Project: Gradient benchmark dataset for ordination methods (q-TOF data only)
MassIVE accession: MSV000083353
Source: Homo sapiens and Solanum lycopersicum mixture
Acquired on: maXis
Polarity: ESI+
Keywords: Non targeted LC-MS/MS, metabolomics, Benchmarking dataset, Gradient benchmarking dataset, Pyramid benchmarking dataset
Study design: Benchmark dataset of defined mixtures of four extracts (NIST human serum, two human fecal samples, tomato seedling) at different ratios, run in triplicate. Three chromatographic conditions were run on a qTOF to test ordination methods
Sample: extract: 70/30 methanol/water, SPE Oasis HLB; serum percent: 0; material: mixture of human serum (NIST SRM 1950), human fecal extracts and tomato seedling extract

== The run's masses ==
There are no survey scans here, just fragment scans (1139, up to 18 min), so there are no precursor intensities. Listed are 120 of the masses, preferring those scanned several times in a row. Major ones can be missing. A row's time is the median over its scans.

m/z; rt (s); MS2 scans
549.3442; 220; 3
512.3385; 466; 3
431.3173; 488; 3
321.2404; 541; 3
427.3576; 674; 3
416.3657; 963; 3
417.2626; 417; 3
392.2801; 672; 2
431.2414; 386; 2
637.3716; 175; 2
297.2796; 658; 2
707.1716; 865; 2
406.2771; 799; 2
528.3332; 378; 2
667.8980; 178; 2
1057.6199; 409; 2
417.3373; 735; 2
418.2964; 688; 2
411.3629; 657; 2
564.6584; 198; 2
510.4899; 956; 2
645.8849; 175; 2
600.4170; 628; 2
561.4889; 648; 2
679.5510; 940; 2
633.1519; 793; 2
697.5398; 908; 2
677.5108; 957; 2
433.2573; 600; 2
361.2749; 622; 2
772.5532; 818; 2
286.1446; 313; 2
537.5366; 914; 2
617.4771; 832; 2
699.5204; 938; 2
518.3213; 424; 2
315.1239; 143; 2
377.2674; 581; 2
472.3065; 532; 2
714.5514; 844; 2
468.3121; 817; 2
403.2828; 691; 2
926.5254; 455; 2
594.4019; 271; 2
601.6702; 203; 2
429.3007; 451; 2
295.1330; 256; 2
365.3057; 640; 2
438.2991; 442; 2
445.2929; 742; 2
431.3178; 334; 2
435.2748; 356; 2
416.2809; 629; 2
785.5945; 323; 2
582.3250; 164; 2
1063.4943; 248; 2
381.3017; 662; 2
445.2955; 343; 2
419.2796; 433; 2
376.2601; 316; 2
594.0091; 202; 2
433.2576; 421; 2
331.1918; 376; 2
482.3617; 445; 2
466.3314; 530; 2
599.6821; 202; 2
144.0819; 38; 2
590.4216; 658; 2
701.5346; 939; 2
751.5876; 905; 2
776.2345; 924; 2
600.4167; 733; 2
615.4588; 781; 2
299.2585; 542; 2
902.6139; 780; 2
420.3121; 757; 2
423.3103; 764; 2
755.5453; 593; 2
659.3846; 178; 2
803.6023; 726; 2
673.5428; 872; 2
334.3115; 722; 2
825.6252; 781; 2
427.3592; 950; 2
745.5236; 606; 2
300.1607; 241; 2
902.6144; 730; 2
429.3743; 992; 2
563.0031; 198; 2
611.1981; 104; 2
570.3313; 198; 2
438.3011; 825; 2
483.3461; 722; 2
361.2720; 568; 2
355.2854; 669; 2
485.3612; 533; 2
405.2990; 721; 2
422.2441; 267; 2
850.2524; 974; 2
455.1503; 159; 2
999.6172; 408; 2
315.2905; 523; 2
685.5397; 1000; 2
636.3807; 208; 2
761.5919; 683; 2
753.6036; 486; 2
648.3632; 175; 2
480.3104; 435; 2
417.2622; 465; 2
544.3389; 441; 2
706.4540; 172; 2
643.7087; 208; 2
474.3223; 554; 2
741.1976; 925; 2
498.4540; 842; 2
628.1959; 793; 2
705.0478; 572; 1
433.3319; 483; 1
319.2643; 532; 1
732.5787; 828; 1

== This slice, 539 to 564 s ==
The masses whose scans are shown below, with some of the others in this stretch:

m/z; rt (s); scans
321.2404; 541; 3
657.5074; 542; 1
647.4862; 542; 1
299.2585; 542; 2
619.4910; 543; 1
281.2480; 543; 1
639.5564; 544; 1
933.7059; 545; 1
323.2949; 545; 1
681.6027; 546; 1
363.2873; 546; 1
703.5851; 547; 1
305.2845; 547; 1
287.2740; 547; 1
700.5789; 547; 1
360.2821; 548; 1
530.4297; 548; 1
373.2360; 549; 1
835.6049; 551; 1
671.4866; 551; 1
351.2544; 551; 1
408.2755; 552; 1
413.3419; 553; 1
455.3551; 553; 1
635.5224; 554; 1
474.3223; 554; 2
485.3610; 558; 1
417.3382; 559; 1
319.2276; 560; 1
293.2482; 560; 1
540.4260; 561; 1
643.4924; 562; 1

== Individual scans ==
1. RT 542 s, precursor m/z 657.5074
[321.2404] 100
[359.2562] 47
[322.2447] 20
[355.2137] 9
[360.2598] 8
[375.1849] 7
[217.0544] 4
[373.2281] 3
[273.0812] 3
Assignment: C39H70NaO6+; most likely C39H70O6 as [M+Na]+. No structure assigned. (p = 0.94).
Peak formulas, by exact mass: m/z 321.2404 C18H34NaO3+; m/z 359.2562 C21H36NaO3+

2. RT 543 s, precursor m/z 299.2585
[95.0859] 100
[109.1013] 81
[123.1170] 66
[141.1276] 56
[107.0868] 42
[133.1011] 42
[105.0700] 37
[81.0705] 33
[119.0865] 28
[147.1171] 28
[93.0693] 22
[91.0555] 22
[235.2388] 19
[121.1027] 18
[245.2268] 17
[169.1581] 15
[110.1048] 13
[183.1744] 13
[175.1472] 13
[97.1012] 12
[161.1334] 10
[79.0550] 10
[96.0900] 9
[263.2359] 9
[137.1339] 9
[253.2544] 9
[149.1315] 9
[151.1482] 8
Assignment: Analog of 8-hydroxy-8-(3-octyloxiran-2-yl)octanoic acid (CCCCCCCCC1OC1C(O)CCCCCCC(=O)O); mass difference -15.9949, -O. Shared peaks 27, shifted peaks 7. So [M+H]+ of C18H34O3. Treat the relationship as a lead only.
Peak formulas, by exact mass: m/z 79.0550 C6H7+; m/z 81.0705 C6H9+; m/z 93.0693 C7H9+; m/z 95.0859 C7H11+; m/z 97.1012 C7H13+; m/z 105.0700 C8H9+; m/z 109.1013 C8H13+ (loss of C10H22O3); m/z 119.0865 C9H11+; m/z 123.1170 C9H15+ (loss of C9H20O3); m/z 133.1011 C10H13+; m/z 141.1276 C9H17O+ (loss of C9H18O2); m/z 147.1171 C11H15+; m/z 151.1482 C11H19+ (loss of C7H16O3); m/z 161.1334 C12H17+; m/z 169.1581 C11H21O+ (loss of C7H14O2); m/z 245.2268 C18H29+ (loss of 3 H2O)

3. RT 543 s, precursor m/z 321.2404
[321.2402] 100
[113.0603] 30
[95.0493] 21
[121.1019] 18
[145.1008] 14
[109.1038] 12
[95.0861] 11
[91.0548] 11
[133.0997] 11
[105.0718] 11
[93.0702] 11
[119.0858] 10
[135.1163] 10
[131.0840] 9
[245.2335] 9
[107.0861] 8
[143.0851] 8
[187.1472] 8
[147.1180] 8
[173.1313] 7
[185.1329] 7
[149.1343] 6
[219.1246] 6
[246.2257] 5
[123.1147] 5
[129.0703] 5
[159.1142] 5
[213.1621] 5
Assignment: Elutes with scan 2, and together they fit one molecule, C18H34O3, as [M+H]+ there and [M+Na]+ here. The ion is then C18H34NaO3+.
Peak formulas, by exact mass: m/z 91.0548 C7H7+; m/z 93.0702 C7H9+; m/z 95.0493 C6H7O+; m/z 95.0861 C7H11+; m/z 107.0861 C8H11+; m/z 113.0603 C6H9O2+; m/z 119.0858 C9H11+; m/z 121.1019 C9H13+; m/z 135.1163 C10H15+; m/z 145.1008 C11H13+; m/z 147.1180 C11H15+; m/z 321.2402 C18H34NaO3+ precursor

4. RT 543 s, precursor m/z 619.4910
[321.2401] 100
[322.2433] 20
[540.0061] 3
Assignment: Comes out with scan 2, and the two masses fit one molecule, C18H34O3, as [M+H]+ there and [2M+Na]+ here. The ion is then C36H68NaO6+.
Peak formulas, by exact mass: m/z 321.2401 C18H34NaO3+

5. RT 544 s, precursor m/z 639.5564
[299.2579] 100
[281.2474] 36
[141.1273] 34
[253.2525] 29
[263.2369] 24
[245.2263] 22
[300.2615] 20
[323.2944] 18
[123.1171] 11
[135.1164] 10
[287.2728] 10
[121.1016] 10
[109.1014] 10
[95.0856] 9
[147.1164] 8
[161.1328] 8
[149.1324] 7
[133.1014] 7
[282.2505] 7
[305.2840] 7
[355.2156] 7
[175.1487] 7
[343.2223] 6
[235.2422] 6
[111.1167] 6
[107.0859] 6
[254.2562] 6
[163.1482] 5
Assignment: Candidate ion formulas, none certain: C39H75O6+, score 0.82. If right, neutral C39H74O6, [M+H]+. Assuming C39H75O6+: assigned product ions: 323.2944 C21H39O2+, 305.2840 C21H37O+, 299.2579 C18H35O3+, 287.2728 C21H35+, 281.2474 C18H33O2+, 263.2369 C18H31O+, 253.2525 C17H33O+, 245.2263 C18H29+, 235.2422 C17H31+, 175.1487 C13H19+, 163.1482 C12H19+, 161.1328 C12H17+, 149.1324 C11H17+, 147.1164 C11H15+, 141.1273 C9H17O+, 135.1164 C10H15+, 133.1014 C10H13+, 123.1171 C9H15+, 121.1016 C9H13+, 111.1167 C8H15+, 109.1014 C8H13+, 107.0859 C8H11+, 95.0856 C7H11+.

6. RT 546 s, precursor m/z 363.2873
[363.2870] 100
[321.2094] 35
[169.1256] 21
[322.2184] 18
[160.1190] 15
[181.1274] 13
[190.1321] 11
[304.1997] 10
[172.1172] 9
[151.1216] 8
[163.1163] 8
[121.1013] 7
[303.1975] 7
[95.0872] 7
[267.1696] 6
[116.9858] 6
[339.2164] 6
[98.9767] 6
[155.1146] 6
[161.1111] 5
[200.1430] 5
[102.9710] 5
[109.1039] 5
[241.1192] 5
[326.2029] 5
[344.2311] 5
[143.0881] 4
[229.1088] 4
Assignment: The ion is C21H40NaO3+. This ion alone may not settle the call.

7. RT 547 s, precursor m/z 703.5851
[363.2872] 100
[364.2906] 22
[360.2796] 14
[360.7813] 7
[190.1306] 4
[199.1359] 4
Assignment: The ion is C42H80NaO6+. This ion alone may not settle the call. (p = 0.96).
Peak formulas, by exact mass: m/z 363.2872 C21H40NaO3+

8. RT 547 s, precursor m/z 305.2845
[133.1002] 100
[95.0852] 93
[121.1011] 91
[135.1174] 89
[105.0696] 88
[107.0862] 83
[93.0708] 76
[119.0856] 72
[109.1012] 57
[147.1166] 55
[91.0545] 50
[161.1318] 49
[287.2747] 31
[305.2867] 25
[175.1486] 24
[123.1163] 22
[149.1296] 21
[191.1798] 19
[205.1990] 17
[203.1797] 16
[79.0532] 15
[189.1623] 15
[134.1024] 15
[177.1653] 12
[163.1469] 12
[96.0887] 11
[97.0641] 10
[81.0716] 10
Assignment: The ion is C21H37O+. (p = 1.00).
Peak formulas, by exact mass: m/z 91.0545 C7H7+; m/z 93.0708 C7H9+; m/z 95.0852 C7H11+; m/z 97.0641 C6H9O+; m/z 105.0696 C8H9+; m/z 107.0862 C8H11+ (loss of C13H26O); m/z 109.1012 C8H13+ (loss of C13H24O); m/z 119.0856 C9H11+ (loss of C12H26O); m/z 121.1011 C9H13+ (loss of C12H24O); m/z 123.1163 C9H15+ (loss of C12H22O); m/z 135.1174 C10H15+ (loss of C11H22O); m/z 147.1166 C11H15+ (loss of C10H22O); m/z 161.1318 C12H17+ (loss of C9H20O); m/z 175.1486 C13H19+ (loss of C8H18O); m/z 191.1798 C14H23+ (loss of C7H14O); m/z 203.1797 C15H23+ (loss of C6H14O); m/z 287.2747 C21H35+ (loss of H2O); m/z 305.2867 C21H37O+ precursor

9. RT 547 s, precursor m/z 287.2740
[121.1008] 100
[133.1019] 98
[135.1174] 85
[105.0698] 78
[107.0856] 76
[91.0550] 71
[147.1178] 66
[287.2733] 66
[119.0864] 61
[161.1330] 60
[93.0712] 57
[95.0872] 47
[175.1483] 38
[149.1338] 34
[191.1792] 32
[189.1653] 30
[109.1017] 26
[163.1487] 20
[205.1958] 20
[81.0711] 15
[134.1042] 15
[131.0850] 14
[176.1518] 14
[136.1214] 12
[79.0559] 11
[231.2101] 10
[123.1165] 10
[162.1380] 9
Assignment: The ion is C21H35+. (p = 0.99).
Peak formulas, by exact mass: m/z 91.0550 C7H7+ (loss of C14H28); m/z 105.0698 C8H9+ (loss of C13H26); m/z 107.0856 C8H11+ (loss of C13H24); m/z 109.1017 C8H13+ (loss of C13H22); m/z 119.0864 C9H11+ (loss of C12H24); m/z 121.1008 C9H13+ (loss of C12H22); m/z 123.1165 C9H15+ (loss of C12H20); m/z 131.0850 C10H11+ (loss of C11H24); m/z 133.1019 C10H13+ (loss of C11H22); m/z 135.1174 C10H15+ (loss of C11H20); m/z 147.1178 C11H15+ (loss of C10H20); m/z 161.1330 C12H17+ (loss of C9H18); m/z 163.1487 C12H19+ (loss of C9H16); m/z 175.1483 C13H19+ (loss of C8H16); m/z 191.1792 C14H23+ (loss of C7H12); m/z 205.1958 C15H25+ (loss of C6H10); m/z 231.2101 C17H27+ (loss of C4H8); m/z 287.2733 C21H35+ precursor

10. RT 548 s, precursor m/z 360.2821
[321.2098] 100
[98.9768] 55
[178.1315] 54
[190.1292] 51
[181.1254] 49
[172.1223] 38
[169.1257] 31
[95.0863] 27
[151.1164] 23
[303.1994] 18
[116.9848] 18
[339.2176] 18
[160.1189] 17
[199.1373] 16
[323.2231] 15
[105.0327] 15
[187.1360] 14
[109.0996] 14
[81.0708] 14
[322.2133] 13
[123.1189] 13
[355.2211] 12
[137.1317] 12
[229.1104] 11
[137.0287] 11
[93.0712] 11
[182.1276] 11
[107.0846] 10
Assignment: Fragments with one fitting formula: 95.0863 C7H11+.

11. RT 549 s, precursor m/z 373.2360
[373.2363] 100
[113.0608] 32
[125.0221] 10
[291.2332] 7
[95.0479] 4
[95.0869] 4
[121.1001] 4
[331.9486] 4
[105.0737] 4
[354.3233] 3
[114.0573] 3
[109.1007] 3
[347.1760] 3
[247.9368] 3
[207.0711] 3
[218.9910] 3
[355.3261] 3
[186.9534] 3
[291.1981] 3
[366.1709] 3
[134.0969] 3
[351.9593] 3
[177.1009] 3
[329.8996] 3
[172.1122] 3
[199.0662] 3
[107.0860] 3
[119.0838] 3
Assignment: Tentative composition C21H34NaO4+. (p = 0.84).
Structure candidates for C21H34O4 [M+Na]+, most likely first: Tetrahydrocorticosterone, CC12CC(O)C3C(CCC4CC(O)CCC43C)C1CCC2C(=O)CO, p=0.11; COC(=O)C1(C)CCCC2(C)C3CCC4CC3(CCC12)CC4(O)CO, p=0.04; 3alpha,20alpha,21-Trihydroxy-5beta-pregnane-11-one, CC12CC(=O)C3C(CCC4CC(O)CCC43C)C1CCC2C(O)CO, p=0.03; other, p=0.82
Peak formulas, by exact mass: m/z 107.0860 C8H11+; m/z 109.1007 C8H13+; m/z 113.0608 C6H9O2+; m/z 291.2332 C19H31O2+ (loss of C2H3NaO2); m/z 373.2363 C21H34NaO4+ precursor

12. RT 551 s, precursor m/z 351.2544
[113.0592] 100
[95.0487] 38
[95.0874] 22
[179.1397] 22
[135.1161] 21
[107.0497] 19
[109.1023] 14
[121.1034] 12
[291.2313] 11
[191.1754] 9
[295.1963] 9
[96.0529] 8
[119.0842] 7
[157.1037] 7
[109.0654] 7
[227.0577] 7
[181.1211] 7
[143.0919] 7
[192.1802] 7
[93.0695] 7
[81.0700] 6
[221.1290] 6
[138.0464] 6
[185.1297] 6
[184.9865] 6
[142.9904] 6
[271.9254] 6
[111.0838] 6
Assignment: The ion is C21H35O4+. (p = 0.96).
Structure candidates for C21H34O4 [M+H]+, most likely first: COC(=O)C=C(C)CCC1C(C=O)CCC2C(C)(C)C(O)CCC12C, p=0.15; other, p=0.85
Peak formulas, by exact mass: m/z 81.0700 C6H9+; m/z 93.0695 C7H9+; m/z 95.0487 C6H7O+; m/z 107.0497 C7H7O+; m/z 109.0654 C7H9O+; m/z 109.1023 C8H13+; m/z 113.0592 C6H9O2+; m/z 135.1161 C10H15+; m/z 291.2313 C19H31O2+ (loss of C2H4O2)

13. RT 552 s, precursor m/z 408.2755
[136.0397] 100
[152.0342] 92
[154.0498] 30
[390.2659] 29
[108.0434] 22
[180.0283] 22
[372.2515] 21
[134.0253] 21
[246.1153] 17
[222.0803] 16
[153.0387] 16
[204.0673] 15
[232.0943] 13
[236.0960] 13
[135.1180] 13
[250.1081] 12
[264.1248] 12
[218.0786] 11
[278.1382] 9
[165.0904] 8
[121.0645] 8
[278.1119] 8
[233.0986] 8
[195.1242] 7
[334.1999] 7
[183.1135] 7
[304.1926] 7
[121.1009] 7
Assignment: The ion is C23H38NO5+. This scan alone may not settle the call. (p = 0.97).
Peak formulas, by exact mass: m/z 121.0645 C8H9O+; m/z 121.1009 C9H13+; m/z 135.1180 C10H15+; m/z 136.0397 C7H6NO2+; m/z 152.0342 C7H6NO3+; m/z 154.0498 C7H8NO3+; m/z 165.0904 C10H13O2+; m/z 250.1081 C13H16NO4+ (loss of C10H22O); m/z 278.1382 C15H20NO4+ (loss of C8H18O); m/z 390.2659 C23H36NO4+ (loss of H2O)

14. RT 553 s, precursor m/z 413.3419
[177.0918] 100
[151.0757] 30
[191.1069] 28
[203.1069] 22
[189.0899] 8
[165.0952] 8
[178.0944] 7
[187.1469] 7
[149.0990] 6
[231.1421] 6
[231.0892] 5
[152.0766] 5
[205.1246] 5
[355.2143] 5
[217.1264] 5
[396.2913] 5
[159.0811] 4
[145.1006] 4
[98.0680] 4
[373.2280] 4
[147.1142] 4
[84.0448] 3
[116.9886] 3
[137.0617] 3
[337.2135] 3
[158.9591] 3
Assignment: Tentative composition C28H45O2+. This ion alone may not settle the call. (p = 0.71).
Peak formulas, by exact mass: m/z 145.1006 C11H13+; m/z 151.0757 C9H11O2+; m/z 159.0811 C11H11O+; m/z 177.0918 C11H13O2+; m/z 191.1069 C12H15O2+; m/z 203.1069 C13H15O2+

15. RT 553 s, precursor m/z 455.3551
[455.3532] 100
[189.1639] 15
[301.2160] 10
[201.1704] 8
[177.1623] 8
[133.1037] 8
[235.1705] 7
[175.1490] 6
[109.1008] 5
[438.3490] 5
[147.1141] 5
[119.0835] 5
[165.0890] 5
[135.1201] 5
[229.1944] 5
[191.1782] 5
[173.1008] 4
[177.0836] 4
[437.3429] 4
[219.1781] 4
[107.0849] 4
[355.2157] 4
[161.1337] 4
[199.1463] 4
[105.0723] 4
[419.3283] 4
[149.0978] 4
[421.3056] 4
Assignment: Tentative composition C30H47O3+.

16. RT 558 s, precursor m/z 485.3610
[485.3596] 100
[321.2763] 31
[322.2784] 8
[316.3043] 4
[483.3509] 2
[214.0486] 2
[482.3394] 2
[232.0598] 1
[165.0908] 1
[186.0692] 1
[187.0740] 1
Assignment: Tentative composition C29H50NaO4+. This ion alone may not settle the call. (p = 0.62).
Peak formulas, by exact mass: m/z 165.0908 C10H13O2+; m/z 321.2763 C19H38NaO2+ (loss of C10H12O2); m/z 485.3596 C29H50NaO4+ precursor

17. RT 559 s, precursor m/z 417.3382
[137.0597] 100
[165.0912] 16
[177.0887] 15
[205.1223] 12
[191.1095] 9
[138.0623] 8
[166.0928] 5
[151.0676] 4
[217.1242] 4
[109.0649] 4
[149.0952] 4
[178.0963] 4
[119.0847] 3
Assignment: C27H45O3+; most likely C27H44O3 as [M+H]+. No structure assigned. (p = 0.79).
Peak formulas, by exact mass: m/z 137.0597 C8H9O2+; m/z 165.0912 C10H13O2+; m/z 205.1223 C13H17O2+

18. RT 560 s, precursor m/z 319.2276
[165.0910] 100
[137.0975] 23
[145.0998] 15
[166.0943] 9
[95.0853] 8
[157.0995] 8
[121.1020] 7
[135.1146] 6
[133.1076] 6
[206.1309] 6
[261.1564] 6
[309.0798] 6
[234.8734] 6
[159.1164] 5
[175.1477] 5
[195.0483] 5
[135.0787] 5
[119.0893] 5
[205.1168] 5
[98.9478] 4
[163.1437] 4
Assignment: Tentative composition C20H31O3+. The call may need more than this one scan. (p = 0.64).
Peak formulas, by exact mass: m/z 95.0853 C7H11+; m/z 121.1020 C9H13+ (loss of C11H18O3); m/z 159.1164 C12H15+ (loss of C8H16O3); m/z 165.0910 C10H13O2+ (loss of C10H18O); m/z 175.1477 C13H19+ (loss of C7H12O3)

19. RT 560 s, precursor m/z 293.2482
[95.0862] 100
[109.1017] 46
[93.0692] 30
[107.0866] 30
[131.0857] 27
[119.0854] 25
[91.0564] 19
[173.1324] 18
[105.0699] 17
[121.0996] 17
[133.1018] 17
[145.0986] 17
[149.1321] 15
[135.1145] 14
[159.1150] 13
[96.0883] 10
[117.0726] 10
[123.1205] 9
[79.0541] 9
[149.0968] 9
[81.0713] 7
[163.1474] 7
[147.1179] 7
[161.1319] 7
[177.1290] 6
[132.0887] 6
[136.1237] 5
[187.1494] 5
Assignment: C19H33O2+; most likely C19H32O2 as [M+H]+. No structure assigned. (p = 0.81). Likely class: Fatty Acyls.
Peak formulas, by exact mass: m/z 79.0541 C6H7+; m/z 93.0692 C7H9+; m/z 95.0862 C7H11+ (loss of C12H22O2); m/z 105.0699 C8H9+ (loss of C11H24O2); m/z 107.0866 C8H11+ (loss of C11H22O2); m/z 109.1017 C8H13+ (loss of C11H20O2); m/z 119.0854 C9H11+ (loss of C10H22O2); m/z 131.0857 C10H11+; m/z 133.1018 C10H13+ (loss of C9H20O2); m/z 147.1179 C11H15+ (loss of C8H18O2); m/z 149.0968 C10H13O+ (loss of C9H20O); m/z 149.1321 C11H17+ (loss of C8H16O2); m/z 161.1319 C12H17+ (loss of C7H16O2); m/z 163.1474 C12H19+ (loss of C7H14O2)

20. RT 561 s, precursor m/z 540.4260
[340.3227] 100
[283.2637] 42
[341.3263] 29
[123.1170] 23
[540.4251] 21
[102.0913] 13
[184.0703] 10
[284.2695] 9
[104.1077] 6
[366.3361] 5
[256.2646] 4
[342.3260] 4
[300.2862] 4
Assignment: C31H58NO6+; most likely C31H57NO6 as [M+H]+. No structure assigned. (p = 0.79). Likely class: Fatty Acyls.
Structure candidates for C31H57NO6 [M+H]+, most likely first: CCCCCCCCCCCCCCCC(=O)OCCN1C(C)(C)CC(OC(=O)CCC(=O)O)CC1(C)C (in silico), p=0.23; other, p=0.77
Peak formulas, by exact mass: m/z 102.0913 C5H12NO+; m/z 104.1077 C5H14NO+; m/z 123.1170 C9H15+; m/z 256.2646 C16H34NO+; m/z 283.2637 C18H35O2+; m/z 340.3227 C21H42NO2+; m/z 366.3361 C23H44NO2+ (loss of C8H14O4); m/z 540.4251 C31H58NO6+ precursor

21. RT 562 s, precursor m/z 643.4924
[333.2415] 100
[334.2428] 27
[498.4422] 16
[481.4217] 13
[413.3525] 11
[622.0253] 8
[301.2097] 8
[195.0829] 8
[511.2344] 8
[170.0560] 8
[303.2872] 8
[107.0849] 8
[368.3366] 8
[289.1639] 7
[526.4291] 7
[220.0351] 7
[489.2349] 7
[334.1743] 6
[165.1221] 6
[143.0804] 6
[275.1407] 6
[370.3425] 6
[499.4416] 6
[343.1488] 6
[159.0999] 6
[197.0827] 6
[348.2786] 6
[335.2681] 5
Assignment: Fragments with one fitting formula: 170.0560 C6H8N3O3+, 107.0849 C8H11+.

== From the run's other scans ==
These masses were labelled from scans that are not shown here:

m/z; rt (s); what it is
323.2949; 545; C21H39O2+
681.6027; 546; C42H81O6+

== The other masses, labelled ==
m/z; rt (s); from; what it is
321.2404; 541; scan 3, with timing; probably [M+Na]+ of the molecule that gives 299.2585 (C18H34O3)
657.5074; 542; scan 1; probably C39H70O6 [M+Na]+
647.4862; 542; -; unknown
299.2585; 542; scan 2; probably C18H34O3 [M+H]+
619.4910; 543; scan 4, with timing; probably [2M+Na]+ of the molecule that gives 299.2585 (C18H34O3)
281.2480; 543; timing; probably [M+H-H2O]+ of the molecule that gives 299.2585 (C18H34O3)
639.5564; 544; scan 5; unknown
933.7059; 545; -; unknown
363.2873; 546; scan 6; probably C21H40NaO3+
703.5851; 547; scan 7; probably C42H80NaO6+
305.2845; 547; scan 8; C21H37O+
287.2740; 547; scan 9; C21H35+
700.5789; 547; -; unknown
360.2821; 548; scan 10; unknown
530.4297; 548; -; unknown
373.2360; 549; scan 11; tentatively C21H34NaO4+
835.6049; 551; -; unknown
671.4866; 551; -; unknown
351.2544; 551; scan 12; C21H35O4+
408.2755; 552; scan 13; probably C23H38NO5+
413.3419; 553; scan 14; tentatively C28H45O2+
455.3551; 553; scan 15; tentatively C30H47O3+
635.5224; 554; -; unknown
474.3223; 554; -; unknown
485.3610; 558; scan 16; tentatively C29H50NaO4+
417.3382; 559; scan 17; probably C27H44O3 [M+H]+
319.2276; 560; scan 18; tentatively C20H31O3+
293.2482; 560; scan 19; probably C19H32O2 [M+H]+
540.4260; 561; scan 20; probably C31H57NO6 [M+H]+
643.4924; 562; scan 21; unknown

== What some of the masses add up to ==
- At 542 s, 4 masses probably come from one molecule, C18H34O3: 299.2585 [M+H]+, 321.2404 [M+Na]+, 281.2480 [M+H-H2O]+ and 619.4910 [2M+Na]+.